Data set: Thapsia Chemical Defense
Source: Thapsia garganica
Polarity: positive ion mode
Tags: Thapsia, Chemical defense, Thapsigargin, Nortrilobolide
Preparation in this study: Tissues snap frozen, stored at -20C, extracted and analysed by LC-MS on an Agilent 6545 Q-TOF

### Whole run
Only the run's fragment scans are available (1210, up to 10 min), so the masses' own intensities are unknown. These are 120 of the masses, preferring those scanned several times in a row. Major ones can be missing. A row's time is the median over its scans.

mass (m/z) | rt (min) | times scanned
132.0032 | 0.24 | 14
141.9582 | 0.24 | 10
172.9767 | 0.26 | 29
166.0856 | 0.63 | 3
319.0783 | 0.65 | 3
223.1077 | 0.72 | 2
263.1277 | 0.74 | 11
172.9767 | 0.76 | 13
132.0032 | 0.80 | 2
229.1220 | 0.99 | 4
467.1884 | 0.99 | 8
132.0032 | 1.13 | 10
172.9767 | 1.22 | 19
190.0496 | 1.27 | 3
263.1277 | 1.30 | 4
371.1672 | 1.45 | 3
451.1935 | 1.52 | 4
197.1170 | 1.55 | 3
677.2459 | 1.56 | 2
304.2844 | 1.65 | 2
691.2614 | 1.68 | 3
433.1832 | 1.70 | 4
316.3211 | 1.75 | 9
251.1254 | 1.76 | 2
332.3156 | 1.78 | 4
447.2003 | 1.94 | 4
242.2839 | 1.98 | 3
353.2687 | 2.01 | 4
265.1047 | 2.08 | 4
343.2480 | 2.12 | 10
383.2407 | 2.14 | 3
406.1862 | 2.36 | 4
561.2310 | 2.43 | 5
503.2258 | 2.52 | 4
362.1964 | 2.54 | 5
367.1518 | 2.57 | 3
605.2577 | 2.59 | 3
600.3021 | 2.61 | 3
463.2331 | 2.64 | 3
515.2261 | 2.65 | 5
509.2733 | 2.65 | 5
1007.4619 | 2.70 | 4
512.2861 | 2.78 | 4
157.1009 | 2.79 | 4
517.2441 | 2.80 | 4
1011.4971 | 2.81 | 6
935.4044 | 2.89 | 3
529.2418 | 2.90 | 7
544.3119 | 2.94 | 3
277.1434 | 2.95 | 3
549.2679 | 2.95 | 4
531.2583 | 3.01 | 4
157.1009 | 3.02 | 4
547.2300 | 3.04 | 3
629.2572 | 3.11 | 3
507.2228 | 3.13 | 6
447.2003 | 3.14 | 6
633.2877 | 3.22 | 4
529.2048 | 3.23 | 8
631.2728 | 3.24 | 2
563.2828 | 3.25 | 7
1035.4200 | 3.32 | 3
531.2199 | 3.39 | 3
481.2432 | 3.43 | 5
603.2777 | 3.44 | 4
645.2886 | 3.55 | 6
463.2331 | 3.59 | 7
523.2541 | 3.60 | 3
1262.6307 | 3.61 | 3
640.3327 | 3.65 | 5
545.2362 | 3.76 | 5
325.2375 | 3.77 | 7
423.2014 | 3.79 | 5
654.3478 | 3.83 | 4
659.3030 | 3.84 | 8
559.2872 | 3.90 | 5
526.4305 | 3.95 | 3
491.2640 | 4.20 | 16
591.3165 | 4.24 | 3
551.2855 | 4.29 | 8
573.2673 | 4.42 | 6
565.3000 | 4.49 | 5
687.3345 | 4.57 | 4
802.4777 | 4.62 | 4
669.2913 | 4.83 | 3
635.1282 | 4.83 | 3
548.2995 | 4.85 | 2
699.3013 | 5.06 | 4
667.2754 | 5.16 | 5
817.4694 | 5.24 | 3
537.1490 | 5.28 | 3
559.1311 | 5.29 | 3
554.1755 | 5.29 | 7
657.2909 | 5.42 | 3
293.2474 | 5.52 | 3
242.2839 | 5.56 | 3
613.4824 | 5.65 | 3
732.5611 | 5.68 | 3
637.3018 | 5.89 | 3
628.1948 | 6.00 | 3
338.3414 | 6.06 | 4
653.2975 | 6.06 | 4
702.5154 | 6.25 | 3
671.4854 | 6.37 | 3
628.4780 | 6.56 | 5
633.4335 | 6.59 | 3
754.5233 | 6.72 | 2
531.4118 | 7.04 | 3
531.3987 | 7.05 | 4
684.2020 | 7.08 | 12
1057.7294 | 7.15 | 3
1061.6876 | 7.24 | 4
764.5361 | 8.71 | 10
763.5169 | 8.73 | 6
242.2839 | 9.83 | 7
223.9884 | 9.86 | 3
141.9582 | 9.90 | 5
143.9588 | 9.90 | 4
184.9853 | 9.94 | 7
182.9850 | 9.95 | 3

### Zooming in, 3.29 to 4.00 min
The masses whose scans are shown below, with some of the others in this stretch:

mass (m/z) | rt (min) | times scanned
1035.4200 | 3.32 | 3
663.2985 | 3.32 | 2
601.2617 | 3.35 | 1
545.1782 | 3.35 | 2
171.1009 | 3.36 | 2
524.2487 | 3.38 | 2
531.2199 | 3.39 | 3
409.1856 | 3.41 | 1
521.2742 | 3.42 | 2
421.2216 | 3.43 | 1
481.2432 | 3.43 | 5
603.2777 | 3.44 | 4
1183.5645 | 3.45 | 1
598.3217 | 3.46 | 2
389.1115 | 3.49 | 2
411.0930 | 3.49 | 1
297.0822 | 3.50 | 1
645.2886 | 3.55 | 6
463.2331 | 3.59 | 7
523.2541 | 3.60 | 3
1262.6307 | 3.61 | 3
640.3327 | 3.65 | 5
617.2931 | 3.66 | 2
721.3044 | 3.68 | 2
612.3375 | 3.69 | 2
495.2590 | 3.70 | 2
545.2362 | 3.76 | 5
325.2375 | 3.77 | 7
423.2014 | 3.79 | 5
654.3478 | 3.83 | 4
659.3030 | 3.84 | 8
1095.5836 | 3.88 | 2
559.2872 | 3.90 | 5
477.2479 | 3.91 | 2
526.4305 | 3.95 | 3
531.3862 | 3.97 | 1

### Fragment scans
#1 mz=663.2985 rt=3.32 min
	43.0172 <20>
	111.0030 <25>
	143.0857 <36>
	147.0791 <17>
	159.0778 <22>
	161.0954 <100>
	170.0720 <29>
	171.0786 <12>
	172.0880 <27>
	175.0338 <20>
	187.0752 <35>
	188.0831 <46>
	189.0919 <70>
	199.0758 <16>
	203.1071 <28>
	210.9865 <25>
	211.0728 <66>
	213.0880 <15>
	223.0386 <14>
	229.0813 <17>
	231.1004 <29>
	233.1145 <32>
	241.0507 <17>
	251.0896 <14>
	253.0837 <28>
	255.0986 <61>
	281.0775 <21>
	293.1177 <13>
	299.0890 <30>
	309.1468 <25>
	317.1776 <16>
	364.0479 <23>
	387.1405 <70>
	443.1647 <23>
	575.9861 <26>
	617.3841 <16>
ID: Tentative composition C32H48NaO13+. A better scan would help confirm this. (p = 0.80).
Peak formulas, by exact mass:
m/z 443.1647 C22H28NaO8+
m/z 281.0775 C15H14NaO4+
m/z 255.0986 C14H16NaO3+
m/z 233.1145 C12H18NaO3+
m/z 231.1004 C14H15O3+
m/z 229.0813 C12H14NaO3+
m/z 213.0880 C12H14NaO2+
m/z 211.0728 C12H12NaO2+
m/z 203.1071 C13H15O2+
m/z 199.0758 C13H11O2+
m/z 188.0831 C12H12O2+•
m/z 187.0752 C12H11O2+
m/z 172.0880 C12H12O+•
m/z 171.0786 C10H12NaO+
m/z 170.0720 C12H10O+•
m/z 161.0954 C11H13O+
m/z 159.0778 C9H12NaO+
m/z 147.0791 C10H11O+
m/z 143.0857 C11H11+
m/z 43.0172 C2H3O+

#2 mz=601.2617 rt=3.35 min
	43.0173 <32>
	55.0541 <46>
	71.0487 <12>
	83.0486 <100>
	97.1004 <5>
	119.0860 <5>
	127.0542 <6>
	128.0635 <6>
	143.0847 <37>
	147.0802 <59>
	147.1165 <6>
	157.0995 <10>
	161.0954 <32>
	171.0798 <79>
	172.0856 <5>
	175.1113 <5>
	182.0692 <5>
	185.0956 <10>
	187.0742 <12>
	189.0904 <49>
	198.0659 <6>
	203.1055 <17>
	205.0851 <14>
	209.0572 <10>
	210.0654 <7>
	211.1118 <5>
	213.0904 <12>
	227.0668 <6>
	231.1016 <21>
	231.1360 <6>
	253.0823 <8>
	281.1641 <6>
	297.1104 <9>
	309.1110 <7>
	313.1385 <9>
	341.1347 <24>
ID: Likely formula C30H42O11 ([M+Na]+, ion C30H42NaO11+). A better scan would help confirm this. (p = 0.92).
Peak formulas, by exact mass:
m/z 341.1347 C18H22NaO5+
m/z 313.1385 C17H22NaO4+
m/z 253.0823 C14H14NaO3+
m/z 231.1016 C14H15O3+
m/z 227.0668 C12H12NaO3+
m/z 213.0904 C14H13O2+
m/z 211.1118 C15H15O+
m/z 209.0572 C12H10NaO2+
m/z 205.0851 C12H13O3+
m/z 203.1055 C13H15O2+
m/z 189.0904 C12H13O2+
m/z 187.0742 C12H11O2+
m/z 185.0956 C13H13O+
m/z 175.1113 C12H15O+
m/z 171.0798 C12H11O+
m/z 161.0954 C11H13O+
m/z 147.1165 C11H15+
m/z 147.0802 C10H11O+
m/z 143.0847 C11H11+
m/z 127.0542 C10H7+
m/z 119.0860 C9H11+
m/z 97.1004 C7H13+
m/z 83.0486 C5H7O+
m/z 71.0487 C4H7O+
m/z 55.0541 C4H7+
m/z 43.0173 C2H3O+

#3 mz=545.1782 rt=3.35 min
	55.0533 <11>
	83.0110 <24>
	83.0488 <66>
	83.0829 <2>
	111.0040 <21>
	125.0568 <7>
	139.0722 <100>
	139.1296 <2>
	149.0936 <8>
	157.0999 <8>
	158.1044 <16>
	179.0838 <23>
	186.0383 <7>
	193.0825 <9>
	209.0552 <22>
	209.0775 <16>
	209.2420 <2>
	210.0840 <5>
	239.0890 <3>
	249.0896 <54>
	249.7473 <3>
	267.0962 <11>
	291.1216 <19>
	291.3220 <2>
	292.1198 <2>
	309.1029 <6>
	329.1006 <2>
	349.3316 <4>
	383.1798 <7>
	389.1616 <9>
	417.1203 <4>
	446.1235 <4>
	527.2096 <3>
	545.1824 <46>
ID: Ion formula C26H34KO10+; adduct and structure open. Another ion of the same compound would help confirm this.

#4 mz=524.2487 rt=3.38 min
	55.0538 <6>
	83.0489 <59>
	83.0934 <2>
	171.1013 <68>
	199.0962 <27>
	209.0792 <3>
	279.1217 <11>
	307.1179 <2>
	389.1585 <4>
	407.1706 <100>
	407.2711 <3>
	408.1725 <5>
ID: Tentatively Neohelmanthicin A, CC=C(C)C(=O)OC(c1cc(OC)c2c(c1)OCO2)C(C)OC(=O)C(C)(O)C(C)OC(=O)C(C)=CC (C26H34O10, [M+NH4]+). (p = 0.53). Class: Benzodioxoles.
Peak formulas, by exact mass:
m/z 407.1706 C21H27O8+
m/z 279.1217 C15H19O5+
m/z 199.0962 C10H15O4+
m/z 171.1013 C9H15O3+
m/z 83.0489 C5H7O+
m/z 55.0538 C4H7+
Ranked candidates for C26H34O10 [M+NH4]+:
Neohelmanthicin A, CC=C(C)C(=O)OC(c1cc(OC)c2c(c1)OCO2)C(C)OC(=O)C(C)(O)C(C)OC(=O)C(C)=CC: 0.53
CC=C(C)C(=O)OC(c1cc(OC)c2c(c1)OCO2)C(C)OC(=O)C(C)(OC(=O)C(C)=CC)C(C)O: 0.04
other: 0.43

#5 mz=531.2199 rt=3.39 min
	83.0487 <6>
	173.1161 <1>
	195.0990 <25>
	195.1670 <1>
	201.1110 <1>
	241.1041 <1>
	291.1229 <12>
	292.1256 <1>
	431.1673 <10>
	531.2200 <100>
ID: Tentatively CC=C(C)C(=O)OC(c1cc(OC)c2c(c1)OCO2)C(C)OC(=O)C(C)(O)C(C)OC(=O)CC(C)C or a related isomer (C26H36O10, [M+Na]+). (p = 0.53). Class: Benzodioxoles.
Peak formulas, by exact mass:
m/z 531.2200 C26H36NaO10+ (precursor)
m/z 291.1229 C16H19O5+
m/z 241.1041 C10H18NaO5+
m/z 195.0990 C9H16NaO3+
m/z 83.0487 C5H7O+
Ranked candidates for C26H36O10 [M+Na]+:
CC=C(C)C(=O)OC(c1cc(OC)c2c(c1)OCO2)C(C)OC(=O)C(C)(O)C(C)OC(=O)CC(C)C: 0.37
CC=C(C)C(=O)OC(c1cc(OC)c2c(c1)OCO2)C(C)OC(=O)C(C)(O)C(C)OC(=O)C(C)CC: 0.26
COc1cc(C(OC(=O)C=C(C)C)C(C)OC(=O)C(C)(O)C(C)OC(=O)CC(C)C)cc2c1OCO2: 0.07
other: 0.30

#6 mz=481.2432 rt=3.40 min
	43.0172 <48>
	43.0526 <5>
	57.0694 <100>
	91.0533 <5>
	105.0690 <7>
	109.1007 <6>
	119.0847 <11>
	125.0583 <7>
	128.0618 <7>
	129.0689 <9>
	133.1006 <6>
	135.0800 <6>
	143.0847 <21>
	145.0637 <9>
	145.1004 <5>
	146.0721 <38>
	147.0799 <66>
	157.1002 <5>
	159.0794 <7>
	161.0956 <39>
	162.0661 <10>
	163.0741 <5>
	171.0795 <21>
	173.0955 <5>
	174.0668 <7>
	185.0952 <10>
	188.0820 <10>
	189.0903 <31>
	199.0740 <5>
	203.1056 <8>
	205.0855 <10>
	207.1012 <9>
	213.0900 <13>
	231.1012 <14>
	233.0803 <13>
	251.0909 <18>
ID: Tentative composition C25H37O9+. Possibly formed in the source. (p = 0.56).
Peak formulas, by exact mass:
m/z 251.0909 C13H15O5+
m/z 233.0803 C13H13O4+
m/z 231.1012 C14H15O3+
m/z 213.0900 C14H13O2+
m/z 207.1012 C12H15O3+
m/z 205.0855 C12H13O3+
m/z 203.1056 C13H15O2+
m/z 199.0740 C13H11O2+
m/z 189.0903 C12H13O2+
m/z 188.0820 C12H12O2+•
m/z 185.0952 C13H13O+
m/z 173.0955 C12H13O+
m/z 171.0795 C12H11O+
m/z 163.0741 C10H11O2+
m/z 161.0956 C11H13O+
m/z 159.0794 C11H11O+
m/z 157.1002 C12H13+
m/z 147.0799 C10H11O+
m/z 146.0721 C10H10O+•
m/z 145.1004 C11H13+
m/z 145.0637 C10H9O+
m/z 143.0847 C11H11+
m/z 135.0800 C9H11O+
m/z 133.1006 C10H13+
m/z 129.0689 C10H9+
m/z 125.0583 C7H9O2+
m/z 119.0847 C9H11+
m/z 109.1007 C8H13+
m/z 105.0690 C8H9+
m/z 91.0533 C7H7+
m/z 57.0694 C4H9+
m/z 43.0172 C2H3O+

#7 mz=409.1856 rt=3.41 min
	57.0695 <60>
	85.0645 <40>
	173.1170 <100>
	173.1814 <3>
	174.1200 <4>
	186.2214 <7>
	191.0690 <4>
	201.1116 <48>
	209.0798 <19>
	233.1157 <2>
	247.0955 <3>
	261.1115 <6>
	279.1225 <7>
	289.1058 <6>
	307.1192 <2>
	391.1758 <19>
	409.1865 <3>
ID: Tentative composition C21H29O8+. (p = 0.51).
Peak formulas, by exact mass:
m/z 409.1865 C21H29O8+ (precursor)
m/z 391.1758 C21H27O7+ (loss of H2O)
m/z 289.1058 C16H17O5+
m/z 279.1225 C15H19O5+
m/z 261.1115 C15H17O4+
m/z 209.0798 C11H13O4+
m/z 201.1116 C10H17O4+
m/z 173.1170 C9H17O3+
m/z 85.0645 C5H9O+
m/z 57.0695 C4H9+

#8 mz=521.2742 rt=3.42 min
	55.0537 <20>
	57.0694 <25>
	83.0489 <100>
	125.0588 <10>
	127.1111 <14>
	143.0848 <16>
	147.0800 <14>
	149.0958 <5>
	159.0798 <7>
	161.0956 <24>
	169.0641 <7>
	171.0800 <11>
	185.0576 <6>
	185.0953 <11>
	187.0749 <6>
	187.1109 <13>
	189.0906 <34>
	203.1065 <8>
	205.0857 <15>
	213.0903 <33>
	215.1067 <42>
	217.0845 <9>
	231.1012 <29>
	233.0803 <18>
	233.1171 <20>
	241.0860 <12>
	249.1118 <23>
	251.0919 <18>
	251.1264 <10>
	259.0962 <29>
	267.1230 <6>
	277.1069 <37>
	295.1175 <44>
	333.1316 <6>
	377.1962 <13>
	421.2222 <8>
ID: Likely formula C28H40O9 ([M+H]+, ion C28H41O9+). (p = 0.86).
Peak formulas, by exact mass:
m/z 421.2222 C23H33O7+
m/z 377.1962 C21H29O6+
m/z 333.1316 C18H21O6+
m/z 295.1175 C15H19O6+
m/z 277.1069 C15H17O5+
m/z 267.1230 C14H19O5+
m/z 259.0962 C15H15O4+
m/z 251.1264 C14H19O4+
m/z 251.0919 C13H15O5+
m/z 249.1118 C14H17O4+
m/z 241.0860 C15H13O3+
m/z 233.1171 C14H17O3+
m/z 233.0803 C13H13O4+
m/z 231.1012 C14H15O3+
m/z 217.0845 C13H13O3+
m/z 215.1067 C14H15O2+
m/z 213.0903 C14H13O2+
m/z 205.0857 C12H13O3+
m/z 203.1065 C13H15O2+
m/z 189.0906 C12H13O2+
m/z 187.1109 C13H15O+
m/z 187.0749 C12H11O2+
m/z 185.0953 C13H13O+
m/z 171.0800 C12H11O+
m/z 169.0641 C12H9O+
m/z 161.0956 C11H13O+
m/z 159.0798 C11H11O+
m/z 149.0958 C10H13O+
m/z 147.0800 C10H11O+
m/z 143.0848 C11H11+
m/z 127.1111 C8H15O+
m/z 125.0588 C7H9O2+
m/z 83.0489 C5H7O+
m/z 57.0694 C4H9+
m/z 55.0537 C4H7+

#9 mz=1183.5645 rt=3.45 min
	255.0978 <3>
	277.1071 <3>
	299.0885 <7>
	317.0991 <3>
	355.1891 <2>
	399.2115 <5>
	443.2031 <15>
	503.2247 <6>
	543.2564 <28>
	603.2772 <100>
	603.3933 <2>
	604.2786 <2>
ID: Ion formula C60H88NaO22+; adduct and structure open. Much of the strong signal is not assigned to this ion.

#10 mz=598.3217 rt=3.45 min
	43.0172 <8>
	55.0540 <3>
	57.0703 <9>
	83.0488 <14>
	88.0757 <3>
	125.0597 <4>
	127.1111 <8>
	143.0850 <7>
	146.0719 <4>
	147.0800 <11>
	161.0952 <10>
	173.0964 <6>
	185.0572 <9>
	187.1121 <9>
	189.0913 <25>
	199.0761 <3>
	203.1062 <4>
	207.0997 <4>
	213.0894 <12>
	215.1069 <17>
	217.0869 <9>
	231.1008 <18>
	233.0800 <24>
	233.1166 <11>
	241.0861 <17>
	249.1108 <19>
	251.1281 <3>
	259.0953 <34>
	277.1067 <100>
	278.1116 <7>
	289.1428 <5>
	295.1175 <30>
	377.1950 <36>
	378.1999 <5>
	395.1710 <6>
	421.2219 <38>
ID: Tentatively CC=C(C)C(=O)OC1C(C)=C2C(C1OC(=O)CCCCCCC)C(C)(OC(C)=O)CC(O)C1(O)C2OC(=O)C1(C)O or a related isomer (C30H44O11, [M+NH4]+). (p = 0.51). Class: Carboxylic acids and derivatives.
Peak formulas, by exact mass:
m/z 421.2219 C23H33O7+
m/z 395.1710 C20H27O8+
m/z 377.1950 C21H29O6+
m/z 295.1175 C15H19O6+
m/z 289.1428 C17H21O4+
m/z 277.1067 C15H17O5+
m/z 259.0953 C15H15O4+
m/z 249.1108 C14H17O4+
m/z 241.0861 C15H13O3+
m/z 233.1166 C14H17O3+
m/z 233.0800 C13H13O4+
m/z 231.1008 C14H15O3+
m/z 217.0869 C13H13O3+
m/z 215.1069 C14H15O2+
m/z 213.0894 C14H13O2+
m/z 203.1062 C13H15O2+
m/z 189.0913 C12H13O2+
m/z 187.1121 C13H15O+
m/z 173.0964 C12H13O+
m/z 161.0952 C11H13O+
m/z 147.0800 C10H11O+
m/z 143.0850 C11H11+
m/z 127.1111 C8H15O+
m/z 83.0488 C5H7O+
m/z 57.0703 C4H9+
m/z 43.0172 C2H3O+
Ranked candidates for C30H44O11 [M+NH4]+:
CC=C(C)C(=O)OC1C(C)=C2C(C1OC(=O)CCCCCCC)C(C)(OC(C)=O)CC(O)C1(O)C2OC(=O)C1(C)O: 0.38
CC=C(C)C(=O)OC1C(C)=C2C(C1OC(=O)CCCCCCC)C(C)(OC(C)=O)CC1OC(=O)C(C)(O)C1(O)C2O: 0.16
other: 0.46

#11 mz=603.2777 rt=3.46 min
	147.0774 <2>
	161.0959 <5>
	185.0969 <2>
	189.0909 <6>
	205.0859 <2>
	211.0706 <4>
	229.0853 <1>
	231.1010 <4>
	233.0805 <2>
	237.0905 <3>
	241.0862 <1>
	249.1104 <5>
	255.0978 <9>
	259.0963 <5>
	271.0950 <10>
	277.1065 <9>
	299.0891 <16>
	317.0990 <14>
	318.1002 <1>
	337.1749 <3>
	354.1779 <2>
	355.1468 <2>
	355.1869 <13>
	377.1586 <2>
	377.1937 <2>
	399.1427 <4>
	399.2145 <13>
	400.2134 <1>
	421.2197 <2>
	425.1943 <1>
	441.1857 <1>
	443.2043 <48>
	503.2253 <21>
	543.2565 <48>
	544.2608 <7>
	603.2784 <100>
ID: Appears at about the same time as scan 10, and together they fit one molecule, C30H44O11, as [M+NH4]+ there and [M+Na]+ here. Tentatively CC=C(C)C(=O)OC1C(C)=C2C(C1OC(=O)CCCCCCC)C(C)(OC(C)=O)CC(O)C1(O)C2OC(=O)C1(C)O (C30H44O11, [M+Na]+). (p = 0.60). Class: Carboxylic acids and derivatives.
Peak formulas, by exact mass:
m/z 603.2784 C30H44NaO11+ (precursor)
m/z 399.1427 C20H24NaO7+
m/z 337.1749 C20H26NaO3+
m/z 277.1065 C15H17O5+
m/z 259.0963 C15H15O4+
m/z 255.0978 C14H16NaO3+
m/z 237.0905 C16H13O2+
m/z 233.0805 C13H13O4+
m/z 231.1010 C14H15O3+
m/z 205.0859 C12H13O3+
m/z 189.0909 C12H13O2+
m/z 185.0969 C13H13O+
m/z 161.0959 C11H13O+
Ranked candidates for C30H44O11 [M+Na]+:
CC=C(C)C(=O)OC1C(C)=C2C(C1OC(=O)CCCCCCC)C(C)(OC(C)=O)CC(O)C1(O)C2OC(=O)C1(C)O: 0.60
CC=C(C)C(=O)OC1C(C)=C2C(C1OC(=O)CCCCCCC)C(C)(OC(C)=O)CC1OC(=O)C(C)(O)C1(O)C2O: 0.07
other: 0.33

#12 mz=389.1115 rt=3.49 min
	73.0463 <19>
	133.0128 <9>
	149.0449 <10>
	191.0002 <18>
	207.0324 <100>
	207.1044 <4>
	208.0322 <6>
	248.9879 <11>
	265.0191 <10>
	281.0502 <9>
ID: Likely siloxane background ion. (p = 0.95)

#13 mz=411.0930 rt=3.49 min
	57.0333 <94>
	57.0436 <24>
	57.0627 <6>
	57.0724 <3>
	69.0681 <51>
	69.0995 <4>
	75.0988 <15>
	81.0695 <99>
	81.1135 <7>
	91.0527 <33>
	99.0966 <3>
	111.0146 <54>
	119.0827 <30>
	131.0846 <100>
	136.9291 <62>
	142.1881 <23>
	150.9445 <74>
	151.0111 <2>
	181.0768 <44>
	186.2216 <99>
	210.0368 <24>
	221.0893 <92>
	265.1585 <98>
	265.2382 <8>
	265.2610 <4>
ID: Likely siloxane background ion. A better scan would help confirm this. (p = 0.93)

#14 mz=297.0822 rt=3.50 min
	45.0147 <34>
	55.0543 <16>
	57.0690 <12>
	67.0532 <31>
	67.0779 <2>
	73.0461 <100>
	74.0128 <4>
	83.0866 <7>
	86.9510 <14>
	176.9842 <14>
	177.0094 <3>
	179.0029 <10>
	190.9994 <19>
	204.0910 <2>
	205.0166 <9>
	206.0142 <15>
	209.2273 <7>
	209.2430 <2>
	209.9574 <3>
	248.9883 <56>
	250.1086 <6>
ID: Likely siloxane background ion. A better scan would help confirm this. (p = 0.93)

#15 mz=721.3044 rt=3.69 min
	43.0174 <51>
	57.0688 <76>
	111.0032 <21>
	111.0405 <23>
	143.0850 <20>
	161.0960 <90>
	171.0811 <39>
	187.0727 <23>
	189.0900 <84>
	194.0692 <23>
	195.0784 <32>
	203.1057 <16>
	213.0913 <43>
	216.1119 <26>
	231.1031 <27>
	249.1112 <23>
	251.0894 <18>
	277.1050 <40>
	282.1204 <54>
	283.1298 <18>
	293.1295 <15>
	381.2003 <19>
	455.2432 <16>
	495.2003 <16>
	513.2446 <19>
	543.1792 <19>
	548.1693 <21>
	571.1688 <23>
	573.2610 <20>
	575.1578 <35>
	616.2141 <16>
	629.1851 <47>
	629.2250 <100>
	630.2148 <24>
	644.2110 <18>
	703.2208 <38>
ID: Tentative composition C34H50NaO15+. A better scan would help confirm this. (p = 0.70).
Peak formulas, by exact mass:
m/z 573.2610 C29H42NaO10+
m/z 543.1792 C26H32NaO11+
m/z 455.2432 C27H35O6+
m/z 381.2003 C22H30NaO4+
m/z 283.1298 C16H20NaO3+
m/z 282.1204 C16H19NaO3+•
m/z 249.1112 C14H17O4+
m/z 216.1119 C12H17NaO2+•
m/z 213.0913 C14H13O2+
m/z 203.1057 C13H15O2+
m/z 195.0784 C12H12NaO+
m/z 194.0692 C12H11NaO+•
m/z 189.0900 C12H13O2+
m/z 187.0727 C10H12NaO2+
m/z 171.0811 C12H11O+
m/z 161.0960 C11H13O+
m/z 143.0850 C11H11+
m/z 111.0405 C4H8NaO2+
m/z 57.0688 C4H9+
m/z 43.0174 C2H3O+

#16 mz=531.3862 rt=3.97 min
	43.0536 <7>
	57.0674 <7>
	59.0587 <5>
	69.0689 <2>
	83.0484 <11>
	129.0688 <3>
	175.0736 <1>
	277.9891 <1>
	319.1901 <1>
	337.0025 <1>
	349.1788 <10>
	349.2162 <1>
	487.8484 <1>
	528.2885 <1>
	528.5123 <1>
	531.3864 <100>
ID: Tentative composition C27H56NaO8+. Another ion of the same compound would help confirm this.

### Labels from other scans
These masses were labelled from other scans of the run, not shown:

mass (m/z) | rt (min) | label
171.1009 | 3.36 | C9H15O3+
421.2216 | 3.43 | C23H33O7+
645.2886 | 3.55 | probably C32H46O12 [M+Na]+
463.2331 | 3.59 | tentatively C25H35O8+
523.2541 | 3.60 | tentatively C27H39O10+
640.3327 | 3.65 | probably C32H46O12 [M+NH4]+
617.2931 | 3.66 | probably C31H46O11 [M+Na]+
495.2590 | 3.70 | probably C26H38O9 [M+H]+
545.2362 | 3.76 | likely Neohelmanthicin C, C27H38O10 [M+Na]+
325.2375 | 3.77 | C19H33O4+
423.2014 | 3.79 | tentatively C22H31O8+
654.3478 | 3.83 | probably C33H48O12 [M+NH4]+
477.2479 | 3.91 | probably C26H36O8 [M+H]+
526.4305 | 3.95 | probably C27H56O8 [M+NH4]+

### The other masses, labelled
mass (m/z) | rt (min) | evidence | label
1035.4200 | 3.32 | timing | probably [2M+Na]+ of the molecule that gives 524.2487 (tentatively Neohelmanthicin A)
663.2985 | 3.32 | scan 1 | tentatively C32H48NaO13+
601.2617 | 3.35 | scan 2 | probably C30H42O11 [M+Na]+
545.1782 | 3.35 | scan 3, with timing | probably [M+K]+ of the molecule that gives 524.2487 (tentatively Neohelmanthicin A)
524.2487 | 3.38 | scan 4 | tentatively Neohelmanthicin A, C26H34O10 [M+NH4]+
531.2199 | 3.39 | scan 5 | tentatively CC=C(C)C(=O)OC(c1cc(OC)c2c(c1)OCO2)C(C)OC(=O)C(C)(O)C(C)OC(=O)CC(C)C or an isomer, C26H36O10 [M+Na]+
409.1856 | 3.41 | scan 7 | tentatively C21H29O8+
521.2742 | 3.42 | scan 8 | probably C28H40O9 [M+H]+
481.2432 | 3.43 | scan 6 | tentatively C25H37O9+
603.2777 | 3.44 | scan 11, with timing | probably [M+Na]+ of the molecule that gives 598.3217 (C30H44O11)
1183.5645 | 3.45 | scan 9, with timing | probably [2M+Na]+ of the molecule that gives 598.3217 (C30H44O11)
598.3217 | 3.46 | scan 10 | tentatively CC=C(C)C(=O)OC1C(C)=C2C(C1OC(=O)CCCCCCC)C(C)(OC(C)=O)CC(O)C1(O)C2OC(=O)C1(C)O or an isomer, C30H44O11 [M+NH4]+
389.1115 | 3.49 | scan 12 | probably a siloxane background ion
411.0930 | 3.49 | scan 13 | probably a siloxane background ion
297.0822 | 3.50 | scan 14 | probably a siloxane background ion
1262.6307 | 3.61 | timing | probably [2M+NH4]+ of the molecule that gives 640.3327 (C32H46O12)
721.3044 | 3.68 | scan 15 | tentatively C34H50NaO15+
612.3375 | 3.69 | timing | probably [M+NH4]+ of the molecule that gives 617.2931 (C31H46O11)
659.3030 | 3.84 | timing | probably [M+Na]+ of the molecule that gives 654.3478 (C33H48O12)
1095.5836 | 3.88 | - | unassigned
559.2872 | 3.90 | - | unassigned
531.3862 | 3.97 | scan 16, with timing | probably [M+Na]+ of the molecule that gives 526.4305 (C27H56O8)

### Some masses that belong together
- At 3.38 min, 3 masses probably come from one molecule, tentatively Neohelmanthicin A (C26H34O10): 524.2487 [M+NH4]+, 545.1782 [M+K]+ and 1035.4200 [2M+Na]+.
- At 3.46 min, 3 masses probably come from one molecule, tentatively CC=C(C)C(=O)OC1C(C)=C2C(C1OC(=O)CCCCCCC)C(C)(OC(C)=O)CC(O)C1(O)C2OC(=O)C1(C)O or an isomer (C30H44O11): 598.3217 [M+NH4]+, 603.2777 [M+Na]+ and 1183.5645 [2M+Na]+.
- At 3.65 min, 2 masses probably come from one molecule, C32H46O12: 640.3327 [M+NH4]+ and 1262.6307 [2M+NH4]+.
- At 3.66 min, 2 masses probably come from one molecule, C31H46O11: 617.2931 [M+Na]+ and 612.3375 [M+NH4]+.
- At 3.83 min, 2 masses probably come from one molecule, C33H48O12: 654.3478 [M+NH4]+ and 659.3030 [M+Na]+.
- At 3.95 min, 2 masses probably come from one molecule, C27H56O8: 526.4305 [M+NH4]+ and 531.3862 [M+Na]+.